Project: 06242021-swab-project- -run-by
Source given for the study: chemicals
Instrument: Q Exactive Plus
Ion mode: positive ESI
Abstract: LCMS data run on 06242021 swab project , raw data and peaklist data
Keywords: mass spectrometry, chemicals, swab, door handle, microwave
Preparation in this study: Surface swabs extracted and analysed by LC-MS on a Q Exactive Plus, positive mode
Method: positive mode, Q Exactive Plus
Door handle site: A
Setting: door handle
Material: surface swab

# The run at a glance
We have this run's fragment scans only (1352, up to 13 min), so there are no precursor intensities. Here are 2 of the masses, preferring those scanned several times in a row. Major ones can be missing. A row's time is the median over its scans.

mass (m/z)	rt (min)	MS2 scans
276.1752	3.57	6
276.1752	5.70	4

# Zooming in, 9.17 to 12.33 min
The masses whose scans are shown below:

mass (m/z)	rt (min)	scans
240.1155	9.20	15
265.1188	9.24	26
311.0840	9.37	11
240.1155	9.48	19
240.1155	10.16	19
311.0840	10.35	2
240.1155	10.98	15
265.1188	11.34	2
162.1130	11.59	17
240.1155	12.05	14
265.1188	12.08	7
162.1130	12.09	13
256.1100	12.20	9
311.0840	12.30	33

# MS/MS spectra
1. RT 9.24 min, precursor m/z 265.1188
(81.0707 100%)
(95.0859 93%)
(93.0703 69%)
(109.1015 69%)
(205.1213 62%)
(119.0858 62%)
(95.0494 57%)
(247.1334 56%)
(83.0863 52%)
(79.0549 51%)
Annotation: Ion formula C13H17N2O4+; adduct and structure open. A better scan would help confirm this. (p = 0.93).
Fragment ions:
79.0549 C6H7+
81.0707 C6H9+
83.0863 C6H11+
93.0703 C7H9+
95.0494 C6H7O+
95.0859 C7H11+
109.1015 C8H13+
119.0858 C9H11+

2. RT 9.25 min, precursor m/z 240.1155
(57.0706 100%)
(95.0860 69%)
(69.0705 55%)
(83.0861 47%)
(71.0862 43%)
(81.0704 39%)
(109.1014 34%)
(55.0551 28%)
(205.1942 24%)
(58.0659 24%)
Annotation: Best ion formula, uncertain: C13H19ClNO+. (p = 0.53).
Fragment ions:
55.0551 C4H7+
57.0706 C4H9+
58.0659 C3H8N+
69.0705 C5H9+
71.0862 C5H11+
81.0704 C6H9+
83.0861 C6H11+
95.0860 C7H11+
109.1014 C8H13+

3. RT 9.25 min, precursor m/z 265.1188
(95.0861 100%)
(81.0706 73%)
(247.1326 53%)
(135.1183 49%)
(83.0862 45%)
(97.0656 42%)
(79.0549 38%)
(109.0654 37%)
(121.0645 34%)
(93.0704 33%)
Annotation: Ion C13H17N2O4+, likely [M+H]+ of C13H16N2O4; structure open. (p = 0.76).
Structure candidates for C13H16N2O4 [M+H]+, most likely first:
CCOC(=O)C1C(=O)C(=[N+]=[N-])C(=O)C2CCCCC21: 17%
other: 83%
Fragment ions:
79.0549 C6H7+
81.0706 C6H9+
83.0862 C6H11+
93.0704 C7H9+
95.0861 C7H11+
97.0656 C6H9O+
109.0654 C7H9O+
121.0645 C8H9O+

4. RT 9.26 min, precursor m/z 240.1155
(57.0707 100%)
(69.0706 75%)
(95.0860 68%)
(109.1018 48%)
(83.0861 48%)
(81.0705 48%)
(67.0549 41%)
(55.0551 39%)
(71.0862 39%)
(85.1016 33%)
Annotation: Best ion formula, uncertain: C13H19ClNO+. A better scan would help confirm this. (p = 0.78).
Fragment ions:
55.0551 C4H7+
57.0707 C4H9+
67.0549 C5H7+
69.0706 C5H9+
71.0862 C5H11+
81.0705 C6H9+
83.0861 C6H11+
85.1016 C6H13+
95.0860 C7H11+
109.1018 C8H13+

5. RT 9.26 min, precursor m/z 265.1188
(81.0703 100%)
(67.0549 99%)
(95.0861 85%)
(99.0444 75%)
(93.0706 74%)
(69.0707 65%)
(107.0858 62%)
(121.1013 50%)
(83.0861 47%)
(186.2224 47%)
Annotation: Ion formula C13H17N2O4+; adduct and structure open. A better scan would help confirm this. (p = 0.93).
Fragment ions:
67.0549 C5H7+
69.0707 C5H9+
81.0703 C6H9+
83.0861 C6H11+
93.0706 C7H9+
95.0861 C7H11+
99.0444 C5H7O2+
107.0858 C8H11+
121.1013 C9H13+

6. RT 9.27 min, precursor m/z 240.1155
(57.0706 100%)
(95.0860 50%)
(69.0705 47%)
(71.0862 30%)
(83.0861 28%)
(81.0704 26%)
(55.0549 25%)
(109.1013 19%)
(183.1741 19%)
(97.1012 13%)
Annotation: Ion formula C13H19ClNO+; adduct and structure open. A better scan would help confirm this. (p = 0.93).
Fragment ions:
55.0549 C4H7+
57.0706 C4H9+
69.0705 C5H9+
71.0862 C5H11+
81.0704 C6H9+
83.0861 C6H11+
95.0860 C7H11+
97.1012 C7H13+
109.1013 C8H13+

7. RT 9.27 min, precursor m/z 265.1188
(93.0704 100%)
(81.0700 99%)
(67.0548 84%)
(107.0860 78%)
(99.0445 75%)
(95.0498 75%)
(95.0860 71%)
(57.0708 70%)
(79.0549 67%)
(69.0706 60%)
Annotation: Best ion formula, uncertain: C13H17N2O4+. (p = 0.81).
Structure candidates for C13H16N2O4 [M+H]+, most likely first:
CCOC(=O)C1C(=O)C(=[N+]=[N-])C(=O)C2CCCCC21: 23%
C#CC1(CC)OC(n2ccc(=O)[nH]c2=O)C(O)C1C: 4%
other: 73%
Fragment ions:
57.0708 C4H9+
67.0548 C5H7+
69.0706 C5H9+
79.0549 C6H7+
81.0700 C6H9+
93.0704 C7H9+
95.0498 C6H7O+
95.0860 C7H11+
99.0445 C5H7O2+
107.0860 C8H11+

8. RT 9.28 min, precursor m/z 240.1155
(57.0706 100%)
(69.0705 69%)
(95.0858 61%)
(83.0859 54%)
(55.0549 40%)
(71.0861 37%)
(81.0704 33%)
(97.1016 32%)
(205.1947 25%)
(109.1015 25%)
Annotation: Best ion formula, uncertain: C13H19ClNO+. A better scan would help confirm this. (p = 0.78).
Fragment ions:
55.0549 C4H7+
57.0706 C4H9+
69.0705 C5H9+
71.0861 C5H11+
81.0704 C6H9+
83.0859 C6H11+
95.0858 C7H11+
97.1016 C7H13+
109.1015 C8H13+

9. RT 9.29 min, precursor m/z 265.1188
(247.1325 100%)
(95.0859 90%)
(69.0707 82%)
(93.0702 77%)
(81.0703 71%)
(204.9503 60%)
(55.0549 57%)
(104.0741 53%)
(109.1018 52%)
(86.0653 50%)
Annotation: Best ion formula, uncertain: C13H17N2O4+. A better scan would help confirm this. (p = 0.75).
Fragment ions:
55.0549 C4H7+
69.0707 C5H9+
81.0703 C6H9+
93.0702 C7H9+
95.0859 C7H11+
109.1018 C8H13+

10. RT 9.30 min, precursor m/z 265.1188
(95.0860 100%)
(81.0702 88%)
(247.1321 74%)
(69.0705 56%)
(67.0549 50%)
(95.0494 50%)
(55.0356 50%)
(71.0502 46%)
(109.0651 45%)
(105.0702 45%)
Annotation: Best ion formula, uncertain: C13H17N2O4+. (p = 0.55).
Fragment ions:
67.0549 C5H7+
69.0705 C5H9+
71.0502 C4H7O+
81.0702 C6H9+
95.0494 C6H7O+
95.0860 C7H11+
105.0702 C8H9+
109.0651 C7H9O+

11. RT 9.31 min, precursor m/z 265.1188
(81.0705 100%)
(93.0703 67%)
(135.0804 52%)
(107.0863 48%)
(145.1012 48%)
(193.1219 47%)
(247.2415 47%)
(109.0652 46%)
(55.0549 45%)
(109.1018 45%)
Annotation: Ion formula C13H17N2O4+; adduct and structure open. A better scan would help confirm this. (p = 0.93).
Fragment ions:
55.0549 C4H7+
81.0705 C6H9+
93.0703 C7H9+
107.0863 C8H11+
109.0652 C7H9O+
109.1018 C8H13+
135.0804 C9H11O+
145.1012 C11H13+
193.1219 C12H17O2+

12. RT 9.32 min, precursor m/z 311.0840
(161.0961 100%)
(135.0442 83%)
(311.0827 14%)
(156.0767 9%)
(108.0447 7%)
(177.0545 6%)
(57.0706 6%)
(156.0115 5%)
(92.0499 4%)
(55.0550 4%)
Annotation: Low-mass fragments fit 108.0447 C6H6NO+. No confident formula. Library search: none.

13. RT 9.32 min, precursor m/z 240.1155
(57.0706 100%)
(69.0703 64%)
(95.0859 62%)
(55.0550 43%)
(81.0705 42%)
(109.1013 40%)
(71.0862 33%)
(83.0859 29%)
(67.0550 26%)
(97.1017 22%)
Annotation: Ion C13H19ClNO+, likely [M+H]+ of C13H18ClNO; structure open. A better scan would help confirm this. (p = 0.89).
Fragment ions:
55.0550 C4H7+
57.0706 C4H9+
67.0550 C5H7+
69.0703 C5H9+
71.0862 C5H11+
81.0705 C6H9+
83.0859 C6H11+
95.0859 C7H11+
97.1017 C7H13+
109.1013 C8H13+

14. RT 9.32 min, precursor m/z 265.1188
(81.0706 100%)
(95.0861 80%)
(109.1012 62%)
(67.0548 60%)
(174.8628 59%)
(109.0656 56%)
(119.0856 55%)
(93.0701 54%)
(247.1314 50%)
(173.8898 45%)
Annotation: Best ion formula, uncertain: C13H17N2O4+. (p = 0.65).
Fragment ions:
67.0548 C5H7+
81.0706 C6H9+
93.0701 C7H9+
95.0861 C7H11+
109.0656 C7H9O+
109.1012 C8H13+
119.0856 C9H11+

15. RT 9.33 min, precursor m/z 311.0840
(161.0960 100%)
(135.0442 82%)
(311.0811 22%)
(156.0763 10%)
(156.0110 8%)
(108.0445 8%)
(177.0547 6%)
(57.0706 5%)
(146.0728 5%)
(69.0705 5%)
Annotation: Candidate ion formulas, none certain: C18H16O3P+, score 0.65. The first would be C18H15O3P as [M+H]+. Under C18H16O3P+: peaks explained: 69.0705 C5H9+, 57.0706 C4H9+. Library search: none.

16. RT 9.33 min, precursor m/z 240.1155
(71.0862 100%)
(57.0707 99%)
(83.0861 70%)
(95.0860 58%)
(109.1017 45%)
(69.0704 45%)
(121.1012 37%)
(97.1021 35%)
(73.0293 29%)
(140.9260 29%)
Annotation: Best ion formula, uncertain: C13H19ClNO+. (p = 0.80).
Fragment ions:
57.0707 C4H9+
69.0704 C5H9+
71.0862 C5H11+
83.0861 C6H11+
95.0860 C7H11+
97.1021 C7H13+
109.1017 C8H13+
121.1012 C9H13+

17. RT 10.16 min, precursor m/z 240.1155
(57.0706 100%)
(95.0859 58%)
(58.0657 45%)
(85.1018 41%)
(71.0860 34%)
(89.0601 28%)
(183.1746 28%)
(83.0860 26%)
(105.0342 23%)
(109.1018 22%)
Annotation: Best ion formula, uncertain: C13H19ClNO+. (p = 0.69).
Fragment ions:
57.0706 C4H9+
58.0657 C3H8N+
71.0860 C5H11+
83.0860 C6H11+
85.1018 C6H13+
95.0859 C7H11+
105.0342 C7H5O+
109.1018 C8H13+

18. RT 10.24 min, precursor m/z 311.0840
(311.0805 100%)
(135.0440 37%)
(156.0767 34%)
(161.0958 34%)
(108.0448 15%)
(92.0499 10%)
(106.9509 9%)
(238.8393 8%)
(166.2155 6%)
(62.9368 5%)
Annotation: Low-mass fragments fit 108.0448 C6H6NO+, 92.0499 C6H6N+. No confident formula. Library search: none.

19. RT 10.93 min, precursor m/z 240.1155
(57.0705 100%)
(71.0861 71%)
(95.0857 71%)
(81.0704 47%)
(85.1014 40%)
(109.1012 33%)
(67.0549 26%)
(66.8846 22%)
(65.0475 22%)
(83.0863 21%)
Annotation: Best ion formula, uncertain: C13H19ClNO+. (p = 0.80).
Fragment ions:
57.0705 C4H9+
67.0549 C5H7+
71.0861 C5H11+
81.0704 C6H9+
83.0863 C6H11+
85.1014 C6H13+
95.0857 C7H11+
109.1012 C8H13+

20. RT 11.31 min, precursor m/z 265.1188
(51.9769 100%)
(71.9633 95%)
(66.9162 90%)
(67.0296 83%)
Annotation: Best ion formula, uncertain: C13H17N2O4+. A better scan would help confirm this.

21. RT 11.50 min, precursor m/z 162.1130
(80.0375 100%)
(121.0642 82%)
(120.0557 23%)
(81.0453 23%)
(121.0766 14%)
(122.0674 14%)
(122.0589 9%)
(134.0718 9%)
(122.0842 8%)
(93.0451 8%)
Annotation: Best ion formula, uncertain: C7H16NO3+. This spectrum alone may not be enough to confirm it. Much of the strong signal is not assigned to this ion.

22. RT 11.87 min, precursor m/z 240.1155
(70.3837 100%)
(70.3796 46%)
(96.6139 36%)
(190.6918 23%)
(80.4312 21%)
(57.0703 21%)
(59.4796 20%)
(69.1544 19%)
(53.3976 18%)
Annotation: Best ion formula, uncertain: C13H19ClNO+. A better scan would help confirm this.

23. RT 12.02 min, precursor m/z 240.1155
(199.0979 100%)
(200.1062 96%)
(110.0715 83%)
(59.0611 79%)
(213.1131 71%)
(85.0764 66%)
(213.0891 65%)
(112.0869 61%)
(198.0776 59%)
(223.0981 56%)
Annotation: Low-mass fragments fit 112.0869 C5H10N3+, 110.0715 C5H8N3+, 85.0764 C4H9N2+. Possible markers: 110.0715 (histidine immonium). No confident formula. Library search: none.

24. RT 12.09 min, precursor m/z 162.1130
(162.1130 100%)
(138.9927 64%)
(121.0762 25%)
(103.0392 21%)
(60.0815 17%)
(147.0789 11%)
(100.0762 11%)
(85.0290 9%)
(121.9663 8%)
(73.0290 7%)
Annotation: Ion formula C7H16NO3+; adduct and structure open.

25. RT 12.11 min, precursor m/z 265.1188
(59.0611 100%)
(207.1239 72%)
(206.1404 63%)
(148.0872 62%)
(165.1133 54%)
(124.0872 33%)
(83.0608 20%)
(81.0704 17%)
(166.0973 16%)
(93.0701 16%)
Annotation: Best ion formula, uncertain: C13H17N2O4+. This spectrum alone may not be enough to confirm it.

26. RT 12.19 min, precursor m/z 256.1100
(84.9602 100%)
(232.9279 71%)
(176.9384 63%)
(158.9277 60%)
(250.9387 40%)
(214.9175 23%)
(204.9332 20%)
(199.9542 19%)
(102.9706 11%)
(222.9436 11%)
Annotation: Likely inorganic or metal-containing ion. (p = 0.80)

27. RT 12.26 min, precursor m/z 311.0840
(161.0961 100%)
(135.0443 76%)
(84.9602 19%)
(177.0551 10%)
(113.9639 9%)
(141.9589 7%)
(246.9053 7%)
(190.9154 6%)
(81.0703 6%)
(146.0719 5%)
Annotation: Low-mass fragments fit 81.0703 C6H9+. Candidate ion formulas, none certain: C18H16O3P+, score 0.57; C19H16ClO2+, score 0.15. The first would be C18H15O3P as [M+H]+. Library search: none.

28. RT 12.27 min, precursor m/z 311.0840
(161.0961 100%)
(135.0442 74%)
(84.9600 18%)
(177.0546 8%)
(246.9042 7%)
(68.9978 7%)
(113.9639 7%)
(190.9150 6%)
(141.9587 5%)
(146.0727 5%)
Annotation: Candidate ion formulas, none certain: C18H16O3P+, score 0.42; C19H16ClO2+, score 0.13. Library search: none.

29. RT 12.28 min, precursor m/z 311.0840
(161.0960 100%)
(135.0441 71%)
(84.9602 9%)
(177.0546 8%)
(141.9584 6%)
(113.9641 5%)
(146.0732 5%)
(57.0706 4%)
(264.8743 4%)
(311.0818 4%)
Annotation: Candidate ion formulas, none certain: C18H16O3P+, score 0.73; C19H16ClO2+, score 0.22. The first would be C18H15O3P as [M+H]+. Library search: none.

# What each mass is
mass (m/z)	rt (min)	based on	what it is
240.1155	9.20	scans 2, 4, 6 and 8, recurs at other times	tentatively C13H19ClNO+ (perhaps background, or a peak's tail)
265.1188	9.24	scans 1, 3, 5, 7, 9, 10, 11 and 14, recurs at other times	probably C13H16N2O4 [M+H]+ (perhaps background, or a peak's tail)
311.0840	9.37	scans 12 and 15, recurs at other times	not assigned (perhaps background, or a peak's tail)
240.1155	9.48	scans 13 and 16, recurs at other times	probably C13H18ClNO [M+H]+ (perhaps background, or a peak's tail)
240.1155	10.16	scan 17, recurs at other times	tentatively C13H19ClNO+ (perhaps background, or a peak's tail)
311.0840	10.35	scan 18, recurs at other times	not assigned (perhaps background, or a peak's tail)
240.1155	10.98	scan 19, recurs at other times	tentatively C13H19ClNO+ (perhaps background, or a peak's tail)
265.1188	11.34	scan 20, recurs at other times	tentatively C13H17N2O4+ (perhaps background, or a peak's tail)
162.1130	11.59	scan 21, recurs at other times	tentatively C7H16NO3+ (the spectrum may be mixed) (perhaps background, or a peak's tail)
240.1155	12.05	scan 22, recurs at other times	tentatively C13H19ClNO+ (perhaps background, or a peak's tail)
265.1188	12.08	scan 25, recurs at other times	tentatively C13H17N2O4+ (perhaps background, or a peak's tail)
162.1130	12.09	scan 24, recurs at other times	probably C7H16NO3+ (perhaps background, or a peak's tail)
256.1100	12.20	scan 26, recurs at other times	probably an inorganic or metal-containing ion (perhaps background, or a peak's tail)
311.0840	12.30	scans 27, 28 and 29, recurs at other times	not assigned (perhaps background, or a peak's tail)